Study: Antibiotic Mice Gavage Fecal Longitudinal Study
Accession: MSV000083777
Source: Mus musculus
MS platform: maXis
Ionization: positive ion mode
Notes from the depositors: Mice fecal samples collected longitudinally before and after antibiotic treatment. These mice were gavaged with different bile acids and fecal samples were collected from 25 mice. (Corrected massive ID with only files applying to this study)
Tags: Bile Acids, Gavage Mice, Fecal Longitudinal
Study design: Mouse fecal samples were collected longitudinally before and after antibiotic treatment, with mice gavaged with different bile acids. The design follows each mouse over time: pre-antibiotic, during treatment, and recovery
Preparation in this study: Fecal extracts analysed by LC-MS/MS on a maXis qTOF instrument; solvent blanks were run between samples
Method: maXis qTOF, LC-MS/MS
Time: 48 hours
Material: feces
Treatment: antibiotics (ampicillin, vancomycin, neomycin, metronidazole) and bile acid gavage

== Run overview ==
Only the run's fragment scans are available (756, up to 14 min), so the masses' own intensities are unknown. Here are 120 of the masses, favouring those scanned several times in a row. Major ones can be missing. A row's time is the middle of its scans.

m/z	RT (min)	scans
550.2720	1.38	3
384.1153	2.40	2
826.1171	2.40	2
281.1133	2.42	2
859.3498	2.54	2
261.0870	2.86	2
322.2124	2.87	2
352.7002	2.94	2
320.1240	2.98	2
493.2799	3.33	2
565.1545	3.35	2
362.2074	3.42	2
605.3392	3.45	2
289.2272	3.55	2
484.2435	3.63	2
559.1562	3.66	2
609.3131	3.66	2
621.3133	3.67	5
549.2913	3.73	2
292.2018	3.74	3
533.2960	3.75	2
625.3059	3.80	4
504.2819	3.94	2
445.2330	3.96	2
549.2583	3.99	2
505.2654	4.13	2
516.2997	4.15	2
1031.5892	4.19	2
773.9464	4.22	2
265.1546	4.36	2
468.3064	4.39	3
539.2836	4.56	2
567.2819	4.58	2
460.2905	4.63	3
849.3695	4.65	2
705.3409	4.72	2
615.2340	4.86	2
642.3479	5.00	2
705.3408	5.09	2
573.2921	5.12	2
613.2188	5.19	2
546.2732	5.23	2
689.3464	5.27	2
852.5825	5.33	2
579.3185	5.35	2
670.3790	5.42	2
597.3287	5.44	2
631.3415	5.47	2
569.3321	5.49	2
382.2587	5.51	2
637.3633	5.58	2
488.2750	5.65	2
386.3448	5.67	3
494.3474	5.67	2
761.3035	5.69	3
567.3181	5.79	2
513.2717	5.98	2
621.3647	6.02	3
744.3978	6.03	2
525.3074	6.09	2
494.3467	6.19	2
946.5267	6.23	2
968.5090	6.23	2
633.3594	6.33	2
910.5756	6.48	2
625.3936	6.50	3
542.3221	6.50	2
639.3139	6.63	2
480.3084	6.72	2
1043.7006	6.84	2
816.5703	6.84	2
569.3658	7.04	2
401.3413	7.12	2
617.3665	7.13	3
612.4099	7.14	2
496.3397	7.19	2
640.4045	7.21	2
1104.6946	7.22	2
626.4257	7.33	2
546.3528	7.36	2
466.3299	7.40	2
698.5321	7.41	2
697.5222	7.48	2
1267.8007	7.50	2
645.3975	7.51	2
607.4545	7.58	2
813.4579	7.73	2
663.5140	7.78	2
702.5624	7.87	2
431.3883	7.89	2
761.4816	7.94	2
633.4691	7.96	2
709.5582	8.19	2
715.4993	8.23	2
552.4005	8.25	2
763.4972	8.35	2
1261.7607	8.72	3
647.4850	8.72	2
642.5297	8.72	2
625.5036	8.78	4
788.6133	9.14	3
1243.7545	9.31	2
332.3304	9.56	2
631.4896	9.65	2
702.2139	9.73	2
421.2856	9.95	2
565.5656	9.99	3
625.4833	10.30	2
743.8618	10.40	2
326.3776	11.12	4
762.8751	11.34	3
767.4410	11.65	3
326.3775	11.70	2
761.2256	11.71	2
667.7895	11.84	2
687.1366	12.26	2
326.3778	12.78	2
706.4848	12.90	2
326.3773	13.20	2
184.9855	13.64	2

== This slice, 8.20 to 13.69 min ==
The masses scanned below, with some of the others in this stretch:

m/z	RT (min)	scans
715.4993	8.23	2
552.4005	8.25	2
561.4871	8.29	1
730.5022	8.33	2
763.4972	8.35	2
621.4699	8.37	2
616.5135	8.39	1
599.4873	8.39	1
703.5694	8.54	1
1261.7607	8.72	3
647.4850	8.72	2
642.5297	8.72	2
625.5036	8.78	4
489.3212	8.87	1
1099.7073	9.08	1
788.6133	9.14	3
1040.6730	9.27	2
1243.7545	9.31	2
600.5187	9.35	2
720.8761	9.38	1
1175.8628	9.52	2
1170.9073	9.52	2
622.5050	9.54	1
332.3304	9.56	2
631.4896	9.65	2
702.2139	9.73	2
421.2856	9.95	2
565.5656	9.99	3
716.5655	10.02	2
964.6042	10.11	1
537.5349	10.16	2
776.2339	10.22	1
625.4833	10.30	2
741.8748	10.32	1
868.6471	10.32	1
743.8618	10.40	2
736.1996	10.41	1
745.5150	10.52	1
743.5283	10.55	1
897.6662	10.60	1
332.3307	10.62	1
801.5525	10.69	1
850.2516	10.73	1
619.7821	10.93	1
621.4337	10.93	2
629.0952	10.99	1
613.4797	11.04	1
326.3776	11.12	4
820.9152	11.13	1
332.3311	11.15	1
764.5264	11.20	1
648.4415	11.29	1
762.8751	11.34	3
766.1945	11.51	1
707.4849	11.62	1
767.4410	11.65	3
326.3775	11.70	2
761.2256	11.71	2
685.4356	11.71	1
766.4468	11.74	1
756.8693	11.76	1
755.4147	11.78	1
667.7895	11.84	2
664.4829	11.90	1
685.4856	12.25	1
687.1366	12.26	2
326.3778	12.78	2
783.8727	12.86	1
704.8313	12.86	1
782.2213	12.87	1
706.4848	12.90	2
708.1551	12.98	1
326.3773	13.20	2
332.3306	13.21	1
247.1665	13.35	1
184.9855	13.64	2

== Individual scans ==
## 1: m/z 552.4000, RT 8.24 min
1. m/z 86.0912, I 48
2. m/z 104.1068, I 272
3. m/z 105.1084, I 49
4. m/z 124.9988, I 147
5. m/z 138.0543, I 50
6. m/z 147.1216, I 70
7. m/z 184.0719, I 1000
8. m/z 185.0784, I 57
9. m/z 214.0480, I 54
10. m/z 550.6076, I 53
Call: lysophosphatidylcholine; LPC 20:0; C28H58NO7P; [M+H]+. Branching and the place of the chain on the backbone are not determined.
Annotated peaks: 214.0480: C5H13NO6P+; 138.0543: C7H8NO2+; 104.1068: C5H14NO+

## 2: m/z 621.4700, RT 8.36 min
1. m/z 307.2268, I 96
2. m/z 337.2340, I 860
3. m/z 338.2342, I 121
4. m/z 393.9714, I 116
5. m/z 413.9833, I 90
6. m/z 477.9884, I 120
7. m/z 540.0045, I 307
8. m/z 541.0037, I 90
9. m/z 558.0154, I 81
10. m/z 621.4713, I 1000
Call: Tentative composition C35H66NaO7+.
Annotated peaks: 621.4713: C35H66NaO7+ (precursor); 337.2340: C18H34NaO4+; 307.2268: C19H31O3+

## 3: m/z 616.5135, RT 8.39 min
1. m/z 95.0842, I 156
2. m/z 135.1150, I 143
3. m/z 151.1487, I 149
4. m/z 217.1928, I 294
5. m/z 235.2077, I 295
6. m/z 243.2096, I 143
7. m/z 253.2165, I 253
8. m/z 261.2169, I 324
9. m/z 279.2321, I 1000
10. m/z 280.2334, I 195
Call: Tentative composition C35H70NO7+.
Annotated peaks: 279.2321: C18H31O2+; 253.2165: C16H29O2+; 243.2096: C18H27+; 151.1487: C11H19+

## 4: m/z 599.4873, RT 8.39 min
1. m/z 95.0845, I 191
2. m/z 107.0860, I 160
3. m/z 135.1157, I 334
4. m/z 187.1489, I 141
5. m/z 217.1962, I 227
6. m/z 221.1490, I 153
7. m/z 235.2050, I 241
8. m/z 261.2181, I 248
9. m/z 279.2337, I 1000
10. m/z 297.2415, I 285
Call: Composition C35H67O7+; not identified further. This ion alone may not settle the call.

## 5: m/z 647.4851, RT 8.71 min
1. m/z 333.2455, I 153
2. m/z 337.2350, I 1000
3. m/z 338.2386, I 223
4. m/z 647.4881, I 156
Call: Ion C37H68NaO7+, likely [M+Na]+ of C37H68O7; structure open. This ion alone may not settle the call.
Annotated peaks: 647.4881: C37H68NaO7+ (precursor); 337.2350: C18H34NaO4+

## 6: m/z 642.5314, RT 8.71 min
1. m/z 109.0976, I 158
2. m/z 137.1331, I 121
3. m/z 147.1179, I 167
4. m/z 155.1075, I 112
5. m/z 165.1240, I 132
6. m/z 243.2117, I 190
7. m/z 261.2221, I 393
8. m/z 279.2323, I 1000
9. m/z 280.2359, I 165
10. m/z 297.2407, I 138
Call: Comes out with scan 5, and the two masses fit one molecule, C37H68O7, as [M+Na]+ there and [M+NH4]+ here. That would make the ion C37H72NO7+.
Annotated peaks: 279.2323: C18H31O2+; 261.2221: C18H29O+; 243.2117: C18H27+; 155.1075: C9H15O2+; 137.1331: C10H17+

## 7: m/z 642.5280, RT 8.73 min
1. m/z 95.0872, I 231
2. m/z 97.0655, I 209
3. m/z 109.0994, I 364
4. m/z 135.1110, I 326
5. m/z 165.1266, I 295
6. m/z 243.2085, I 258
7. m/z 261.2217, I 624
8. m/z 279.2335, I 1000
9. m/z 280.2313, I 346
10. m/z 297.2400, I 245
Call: Elutes with scan 5, and together they fit one molecule, C37H68O7, as [M+Na]+ there and [M+NH4]+ here. That would make the ion C37H72NO7+.

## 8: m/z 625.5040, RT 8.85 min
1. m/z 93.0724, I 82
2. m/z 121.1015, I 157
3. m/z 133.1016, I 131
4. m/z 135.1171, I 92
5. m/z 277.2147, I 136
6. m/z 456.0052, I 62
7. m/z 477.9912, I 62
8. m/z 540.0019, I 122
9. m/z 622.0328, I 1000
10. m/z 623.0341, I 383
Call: Appears at about the same time as scan 5, and the two masses fit one molecule, C37H68O7, as [M+Na]+ there and [M+H]+ here. So this ion is probably C37H69O7+.

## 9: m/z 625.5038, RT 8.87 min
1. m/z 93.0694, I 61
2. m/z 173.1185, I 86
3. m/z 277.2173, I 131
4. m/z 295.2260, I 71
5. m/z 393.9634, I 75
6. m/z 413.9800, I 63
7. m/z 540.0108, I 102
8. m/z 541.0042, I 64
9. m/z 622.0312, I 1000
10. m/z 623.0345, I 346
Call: Comes out with scan 5, and the two masses fit one molecule, C37H68O7, as [M+Na]+ there and [M+H]+ here. That would make the ion C37H69O7+.

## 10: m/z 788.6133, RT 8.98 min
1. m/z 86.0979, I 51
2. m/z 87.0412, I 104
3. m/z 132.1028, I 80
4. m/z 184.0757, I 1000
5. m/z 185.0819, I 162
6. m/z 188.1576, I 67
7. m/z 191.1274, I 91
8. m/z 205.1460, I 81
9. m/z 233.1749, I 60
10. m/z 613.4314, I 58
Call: Ion C44H87NO8P+, likely [M+H]+ of C44H86NO8P; structure open.
Annotated peaks: 233.1749: C12H25O4+; 191.1274: C9H19O4+; 184.0757: C12H10NO+; 132.1028: C6H14NO2+

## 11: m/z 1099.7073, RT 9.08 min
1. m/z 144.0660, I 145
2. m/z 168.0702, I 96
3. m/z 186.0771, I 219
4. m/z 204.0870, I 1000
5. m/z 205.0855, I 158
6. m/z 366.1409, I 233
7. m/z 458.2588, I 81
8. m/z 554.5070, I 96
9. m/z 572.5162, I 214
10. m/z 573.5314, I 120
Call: Tentative composition C54H103N2O20+.
Annotated peaks: 458.2588: C19H40NO11+; 366.1409: C14H24NO10+; 205.0855: C12H13O3+; 204.0870: C8H14NO5+; 144.0660: C6H10NO3+

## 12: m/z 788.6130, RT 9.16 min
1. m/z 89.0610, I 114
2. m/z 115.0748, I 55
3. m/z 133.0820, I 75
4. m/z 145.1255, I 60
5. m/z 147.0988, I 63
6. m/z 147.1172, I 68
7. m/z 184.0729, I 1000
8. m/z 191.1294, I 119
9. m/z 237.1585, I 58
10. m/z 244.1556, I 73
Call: Level 3: PC 36:1 | C44H86NO8P | [M+H]+.
Annotated peaks: 244.1556: C12H22NO4+; 191.1294: C12H17NO+•; 184.0729: C5H15NO4P+; 147.1172: C11H15+; 115.0748: C6H11O2+

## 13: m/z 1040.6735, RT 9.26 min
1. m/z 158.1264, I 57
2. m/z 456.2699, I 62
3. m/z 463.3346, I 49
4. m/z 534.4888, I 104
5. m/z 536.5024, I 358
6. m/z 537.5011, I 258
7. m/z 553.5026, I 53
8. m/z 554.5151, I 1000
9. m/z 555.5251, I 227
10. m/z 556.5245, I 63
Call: Tentative composition C52H98NO19+. Much of the strong signal is not assigned to this ion.

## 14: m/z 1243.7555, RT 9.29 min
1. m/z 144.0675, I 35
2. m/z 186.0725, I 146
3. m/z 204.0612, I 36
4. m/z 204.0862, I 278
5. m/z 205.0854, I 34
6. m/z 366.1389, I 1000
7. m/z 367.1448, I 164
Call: Tentative composition C60H111N2O24+. This scan alone may not settle the call.
Annotated peaks: 366.1389: C14H24NO10+; 204.0862: C8H14NO5+
Chance of each structure for C60H110N2O24 [M+H]+: GA1 t18:0/16:1, CCCCCCCCCC=CCCCCC(=O)NC(COC1OC(CO)C(OC2OC(CO)C(OC3OC(CO)C(O)C(OC4OC(CO)C(O)C(O)C4O)C3NC(C)=O)C(O)C2O)C(O)C1O)C(O)C(O)CCCCCCCCCCCCCC (0.11); Gb4Cer t18:0/16:1, CCCCCCC=CCCCCCCCC(=O)NC(COC1OC(CO)C(OC2OC(CO)C(OC3OC(CO)C(O)C(OC4OC(CO)C(O)C(O)C4NC(C)=O)C3O)C(O)C2O)C(O)C1O)C(O)C(O)CCCCCCCCCCCCCC (0.07); iGb4Cer t18:0/16:1, CCCCCCC=CCCCCCCCC(=O)NC(COC1OC(CO)C(OC2OC(CO)C(O)C(OC3OC(CO)C(O)C(OC4OC(CO)C(O)C(O)C4NC(C)=O)C3O)C2O)C(O)C1O)C(O)C(O)CCCCCCCCCCCCCC (0.03); not listed (0.79)

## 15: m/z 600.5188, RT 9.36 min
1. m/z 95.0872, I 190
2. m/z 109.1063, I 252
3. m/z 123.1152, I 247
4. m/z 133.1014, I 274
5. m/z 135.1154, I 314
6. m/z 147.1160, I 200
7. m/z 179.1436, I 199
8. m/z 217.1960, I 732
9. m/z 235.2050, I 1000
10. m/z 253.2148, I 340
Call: Tentative composition C35H70NO6+. This ion alone may not settle the call.
Annotated peaks: 253.2148: C16H29O2+; 235.2050: C16H27O+; 217.1960: C16H25+; 179.1436: C12H19O+; 147.1160: C11H15+; 133.1014: C10H13+

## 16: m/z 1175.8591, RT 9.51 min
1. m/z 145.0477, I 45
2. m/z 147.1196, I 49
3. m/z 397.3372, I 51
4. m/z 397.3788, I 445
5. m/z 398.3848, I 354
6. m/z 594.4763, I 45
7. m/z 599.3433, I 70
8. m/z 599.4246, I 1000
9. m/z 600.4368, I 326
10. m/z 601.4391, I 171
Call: Tentative composition C70H120NaO12+. Much of the strong signal is not assigned to this ion.

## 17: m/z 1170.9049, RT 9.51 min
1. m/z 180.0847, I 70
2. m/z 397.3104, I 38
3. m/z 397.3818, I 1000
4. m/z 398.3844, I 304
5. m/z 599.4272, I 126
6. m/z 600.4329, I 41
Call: Tentative composition C70H124NO12+. This ion alone may not settle the call.
Annotated peaks: 397.3818: C29H49+

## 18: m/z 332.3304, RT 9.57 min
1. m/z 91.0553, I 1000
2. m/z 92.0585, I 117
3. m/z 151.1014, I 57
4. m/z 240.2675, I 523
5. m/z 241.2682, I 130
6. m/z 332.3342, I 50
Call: Composition C23H42N+; not identified further. This scan alone may not settle the call.

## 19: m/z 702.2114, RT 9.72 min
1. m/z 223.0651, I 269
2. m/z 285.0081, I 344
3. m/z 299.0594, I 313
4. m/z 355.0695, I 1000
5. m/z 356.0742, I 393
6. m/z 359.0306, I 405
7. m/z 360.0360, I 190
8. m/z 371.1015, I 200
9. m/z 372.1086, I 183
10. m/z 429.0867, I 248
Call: Likely siloxane background ion.

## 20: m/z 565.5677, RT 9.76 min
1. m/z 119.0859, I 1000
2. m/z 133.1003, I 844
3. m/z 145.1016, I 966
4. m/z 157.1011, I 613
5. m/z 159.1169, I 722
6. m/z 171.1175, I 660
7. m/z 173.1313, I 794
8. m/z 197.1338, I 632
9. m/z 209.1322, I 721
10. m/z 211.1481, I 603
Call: Tentative composition C36H73N2O2+. This scan alone may not settle the call.

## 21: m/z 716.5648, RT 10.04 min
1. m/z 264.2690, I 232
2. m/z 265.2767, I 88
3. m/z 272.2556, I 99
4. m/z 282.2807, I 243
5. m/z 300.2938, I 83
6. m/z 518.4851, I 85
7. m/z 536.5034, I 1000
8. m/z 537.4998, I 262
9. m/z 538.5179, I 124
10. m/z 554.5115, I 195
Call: Ion C40H78NO9+, likely [M+H]+ of C40H77NO9; structure open. Class: Sphingolipids.
Annotated peaks: 554.5115: C34H68NO4+; 538.5179: C34H68NO3+; 536.5034: C34H66NO3+; 264.2690: C18H34N+

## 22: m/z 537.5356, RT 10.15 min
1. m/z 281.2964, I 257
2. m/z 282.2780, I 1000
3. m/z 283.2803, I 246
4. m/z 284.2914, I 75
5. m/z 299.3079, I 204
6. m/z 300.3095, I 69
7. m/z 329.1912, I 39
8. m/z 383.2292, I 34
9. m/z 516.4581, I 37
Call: Ion C34H69N2O2+, likely [M+H]+ of C34H68N2O2; structure open. This scan alone may not settle the call.
Annotated peaks: 282.2780: C18H36NO+; 281.2964: C18H37N2+
Chance of each structure for C34H68N2O2 [M+H]+: N-[2-(hexadecanoylamino)ethyl]hexadecanamide, CCCCCCCCCCCCCCCC(=O)NCCNC(=O)CCCCCCCCCCCCCCC (0.45); not listed (0.55)

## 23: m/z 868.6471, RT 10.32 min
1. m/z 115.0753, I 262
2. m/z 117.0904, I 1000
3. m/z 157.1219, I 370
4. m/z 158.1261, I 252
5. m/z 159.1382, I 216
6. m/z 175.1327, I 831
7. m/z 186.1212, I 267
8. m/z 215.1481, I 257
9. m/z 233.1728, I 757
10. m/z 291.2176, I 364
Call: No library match. No formula scored well. Low-mass fragments fit 159.1382 C9H19O2+, 115.0753 C6H11O2+.

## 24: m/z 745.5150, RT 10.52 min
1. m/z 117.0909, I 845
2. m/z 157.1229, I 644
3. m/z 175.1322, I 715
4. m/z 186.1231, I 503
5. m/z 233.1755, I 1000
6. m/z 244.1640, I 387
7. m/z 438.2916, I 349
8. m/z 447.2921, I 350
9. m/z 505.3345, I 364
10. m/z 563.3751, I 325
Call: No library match. No formula scored well. Low-mass fragments fit 157.1229 C9H17O2+.

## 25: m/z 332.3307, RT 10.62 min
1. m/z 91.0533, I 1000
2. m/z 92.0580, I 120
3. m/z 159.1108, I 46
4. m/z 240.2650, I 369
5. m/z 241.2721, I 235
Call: [M]+ of C23H42N; probably Benzyl-dimethyl-tetradecylammonium, CCCCCCCCCCCCCC[N+](C)(C)Cc1ccccc1 or a near isomer. Class: Benzene and substituted derivatives. This scan alone may not settle the call.
Annotated peaks: 91.0533: C7H7+

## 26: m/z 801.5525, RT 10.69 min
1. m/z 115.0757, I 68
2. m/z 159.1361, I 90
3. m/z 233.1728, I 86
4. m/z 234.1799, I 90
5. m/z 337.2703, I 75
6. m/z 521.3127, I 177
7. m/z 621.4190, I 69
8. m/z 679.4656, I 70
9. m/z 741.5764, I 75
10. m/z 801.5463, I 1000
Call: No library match. No formula scored well. Low-mass fragments fit 115.0757 C6H11O2+.

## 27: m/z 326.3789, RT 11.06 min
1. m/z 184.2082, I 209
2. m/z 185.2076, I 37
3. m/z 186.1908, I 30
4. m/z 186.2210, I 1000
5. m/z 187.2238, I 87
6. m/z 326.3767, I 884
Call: [M]+ of C22H48N; a weak lead is Didecyl-dimethylammonium, CCCCCCCCCC[N+](C)(C)CCCCCCCCCC or something close to it. This scan alone may not settle the call.
Annotated peaks: 326.3767: C22H48N+ (precursor); 186.2210: C12H28N+

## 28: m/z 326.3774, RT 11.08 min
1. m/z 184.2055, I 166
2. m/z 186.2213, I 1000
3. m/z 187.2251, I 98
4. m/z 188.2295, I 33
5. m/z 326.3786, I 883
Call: [M]+ of C22H48N: Didecyl-dimethylammonium, CCCCCCCCCC[N+](C)(C)CCCCCCCCCC, or an isomer much like it. Class: Organonitrogen compounds.
Annotated peaks: 326.3786: C22H48N+ (precursor); 186.2213: C12H28N+; 184.2055: C12H26N+

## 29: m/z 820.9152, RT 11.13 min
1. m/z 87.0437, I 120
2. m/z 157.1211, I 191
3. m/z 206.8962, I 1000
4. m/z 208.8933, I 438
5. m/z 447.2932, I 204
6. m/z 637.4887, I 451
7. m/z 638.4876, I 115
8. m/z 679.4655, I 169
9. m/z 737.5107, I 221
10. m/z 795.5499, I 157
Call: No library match. No formula scored well. Low-mass fragments fit 87.0437 C4H7O2+.

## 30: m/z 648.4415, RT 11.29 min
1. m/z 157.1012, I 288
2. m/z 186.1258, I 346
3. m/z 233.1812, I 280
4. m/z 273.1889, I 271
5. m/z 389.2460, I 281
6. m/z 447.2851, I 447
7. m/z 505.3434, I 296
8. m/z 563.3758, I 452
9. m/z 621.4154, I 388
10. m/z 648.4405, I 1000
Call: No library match. No formula scored well. Low-mass fragments fit 157.1012 C12H13+.

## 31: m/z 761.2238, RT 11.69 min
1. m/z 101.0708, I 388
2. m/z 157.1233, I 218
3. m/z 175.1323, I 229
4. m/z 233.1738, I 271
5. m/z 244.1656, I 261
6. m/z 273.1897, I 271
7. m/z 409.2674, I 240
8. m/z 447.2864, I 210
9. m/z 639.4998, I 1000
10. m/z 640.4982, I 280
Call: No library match. No formula scored well. Low-mass fragments fit 101.0708 C4H9N2O+.

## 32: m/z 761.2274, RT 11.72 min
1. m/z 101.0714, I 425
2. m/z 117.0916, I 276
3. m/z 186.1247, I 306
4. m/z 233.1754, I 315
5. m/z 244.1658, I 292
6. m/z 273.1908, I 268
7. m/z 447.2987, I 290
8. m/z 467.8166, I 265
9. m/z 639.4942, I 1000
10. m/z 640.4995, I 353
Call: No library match. No formula scored well. Low-mass fragments fit 117.0916 C6H13O2+, 101.0714 C4H9N2O+.

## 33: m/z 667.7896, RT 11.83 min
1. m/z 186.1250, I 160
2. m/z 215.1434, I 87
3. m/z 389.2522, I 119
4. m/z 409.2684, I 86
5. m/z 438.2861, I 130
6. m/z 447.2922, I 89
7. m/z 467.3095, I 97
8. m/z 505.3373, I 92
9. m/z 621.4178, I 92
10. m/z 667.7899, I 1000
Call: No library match. No formula scored well.

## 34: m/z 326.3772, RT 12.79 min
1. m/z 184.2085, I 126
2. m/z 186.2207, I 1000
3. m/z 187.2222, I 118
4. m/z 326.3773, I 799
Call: Composition C22H48N+; not identified further. Class: Organonitrogen compounds. This scan alone may not settle the call.
Annotated peaks: 326.3773: C22H48N+ (precursor); 186.2207: C12H28N+

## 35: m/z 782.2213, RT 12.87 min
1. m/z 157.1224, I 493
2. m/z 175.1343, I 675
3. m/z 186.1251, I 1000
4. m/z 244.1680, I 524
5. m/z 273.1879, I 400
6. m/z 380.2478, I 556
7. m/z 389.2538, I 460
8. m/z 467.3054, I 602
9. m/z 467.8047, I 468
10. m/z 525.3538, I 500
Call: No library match. No formula scored well. Low-mass fragments fit 157.1224 C9H17O2+.

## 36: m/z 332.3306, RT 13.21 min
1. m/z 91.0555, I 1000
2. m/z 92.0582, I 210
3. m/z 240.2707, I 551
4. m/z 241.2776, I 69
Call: Tentative composition C23H42N+. This spectrum alone may not be enough to confirm it.

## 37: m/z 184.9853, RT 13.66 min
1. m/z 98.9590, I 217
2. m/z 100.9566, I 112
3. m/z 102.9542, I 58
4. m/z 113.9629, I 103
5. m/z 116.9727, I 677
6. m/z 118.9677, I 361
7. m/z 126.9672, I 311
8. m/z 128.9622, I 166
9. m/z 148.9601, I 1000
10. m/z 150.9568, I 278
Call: Likely inorganic or metal-containing ion.

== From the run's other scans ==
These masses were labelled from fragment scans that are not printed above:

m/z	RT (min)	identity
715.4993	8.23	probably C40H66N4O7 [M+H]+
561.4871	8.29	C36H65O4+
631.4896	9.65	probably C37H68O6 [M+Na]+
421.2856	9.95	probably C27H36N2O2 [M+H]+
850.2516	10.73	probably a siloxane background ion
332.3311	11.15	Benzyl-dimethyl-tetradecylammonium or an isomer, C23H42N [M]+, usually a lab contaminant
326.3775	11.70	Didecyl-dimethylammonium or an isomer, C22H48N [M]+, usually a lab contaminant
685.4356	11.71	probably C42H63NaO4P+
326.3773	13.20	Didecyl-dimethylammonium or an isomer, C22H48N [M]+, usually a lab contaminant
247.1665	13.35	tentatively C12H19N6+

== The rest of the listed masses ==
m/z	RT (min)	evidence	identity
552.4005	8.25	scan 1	LPC 20:0, C28H58NO7P [M+H]+
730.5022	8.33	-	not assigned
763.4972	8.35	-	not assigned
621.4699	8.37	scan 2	tentatively C35H66NaO7+
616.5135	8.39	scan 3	tentatively C35H70NO7+
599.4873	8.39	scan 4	probably C35H67O7+
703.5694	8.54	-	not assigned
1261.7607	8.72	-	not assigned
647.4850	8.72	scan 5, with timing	probably [M+Na]+ of the molecule that gives 642.5297 (C37H68O7)
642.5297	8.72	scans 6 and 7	probably C37H68O7 [M+NH4]+
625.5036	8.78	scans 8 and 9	tentatively C37H69O7+ (the spectrum may be mixed)
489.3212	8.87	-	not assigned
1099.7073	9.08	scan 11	tentatively C54H103N2O20+
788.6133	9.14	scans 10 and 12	PC 36:1, C44H86NO8P [M+H]+
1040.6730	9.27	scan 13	tentatively C52H98NO19+ (the spectrum may be mixed)
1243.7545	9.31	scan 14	tentatively C60H111N2O24+
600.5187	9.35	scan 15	tentatively C35H70NO6+
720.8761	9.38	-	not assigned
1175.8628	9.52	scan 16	tentatively C70H120NaO12+ (the spectrum may be mixed)
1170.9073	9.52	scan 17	tentatively C70H124NO12+
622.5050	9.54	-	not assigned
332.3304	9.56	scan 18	probably C23H42N+
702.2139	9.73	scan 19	probably a siloxane background ion
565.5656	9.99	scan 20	tentatively C36H73N2O2+
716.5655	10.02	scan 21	probably C40H77NO9 [M+H]+
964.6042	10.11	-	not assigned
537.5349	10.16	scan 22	probably C34H68N2O2 [M+H]+
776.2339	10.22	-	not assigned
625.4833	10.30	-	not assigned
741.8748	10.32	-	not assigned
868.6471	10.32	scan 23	not assigned
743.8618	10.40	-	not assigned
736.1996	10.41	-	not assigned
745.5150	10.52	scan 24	not assigned
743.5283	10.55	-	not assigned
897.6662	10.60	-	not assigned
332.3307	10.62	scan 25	likely Benzyl-dimethyl-tetradecylammonium or an isomer, C23H42N [M]+, usually a lab contaminant
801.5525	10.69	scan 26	not assigned
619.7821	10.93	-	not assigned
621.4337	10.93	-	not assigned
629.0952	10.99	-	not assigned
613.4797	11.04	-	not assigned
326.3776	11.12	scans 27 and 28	Didecyl-dimethylammonium or an isomer, C22H48N [M]+, usually a lab contaminant
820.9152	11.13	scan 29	not assigned
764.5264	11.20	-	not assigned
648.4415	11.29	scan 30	not assigned
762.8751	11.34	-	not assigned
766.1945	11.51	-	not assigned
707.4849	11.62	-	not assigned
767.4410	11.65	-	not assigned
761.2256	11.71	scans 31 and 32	not assigned
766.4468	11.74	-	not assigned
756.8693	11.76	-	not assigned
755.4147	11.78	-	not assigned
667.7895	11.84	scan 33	not assigned
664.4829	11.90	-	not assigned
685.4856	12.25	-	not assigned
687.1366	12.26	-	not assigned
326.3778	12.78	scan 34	probably C22H48N+
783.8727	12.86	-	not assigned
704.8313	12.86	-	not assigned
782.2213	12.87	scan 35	not assigned
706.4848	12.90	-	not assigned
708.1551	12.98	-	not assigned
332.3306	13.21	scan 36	tentatively C23H42N+
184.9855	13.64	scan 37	probably an inorganic or metal-containing ion

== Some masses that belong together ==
- At 8.72 min, 2 masses probably come from one molecule, C37H68O7: 642.5297 [M+NH4]+ and 647.4850 [M+Na]+.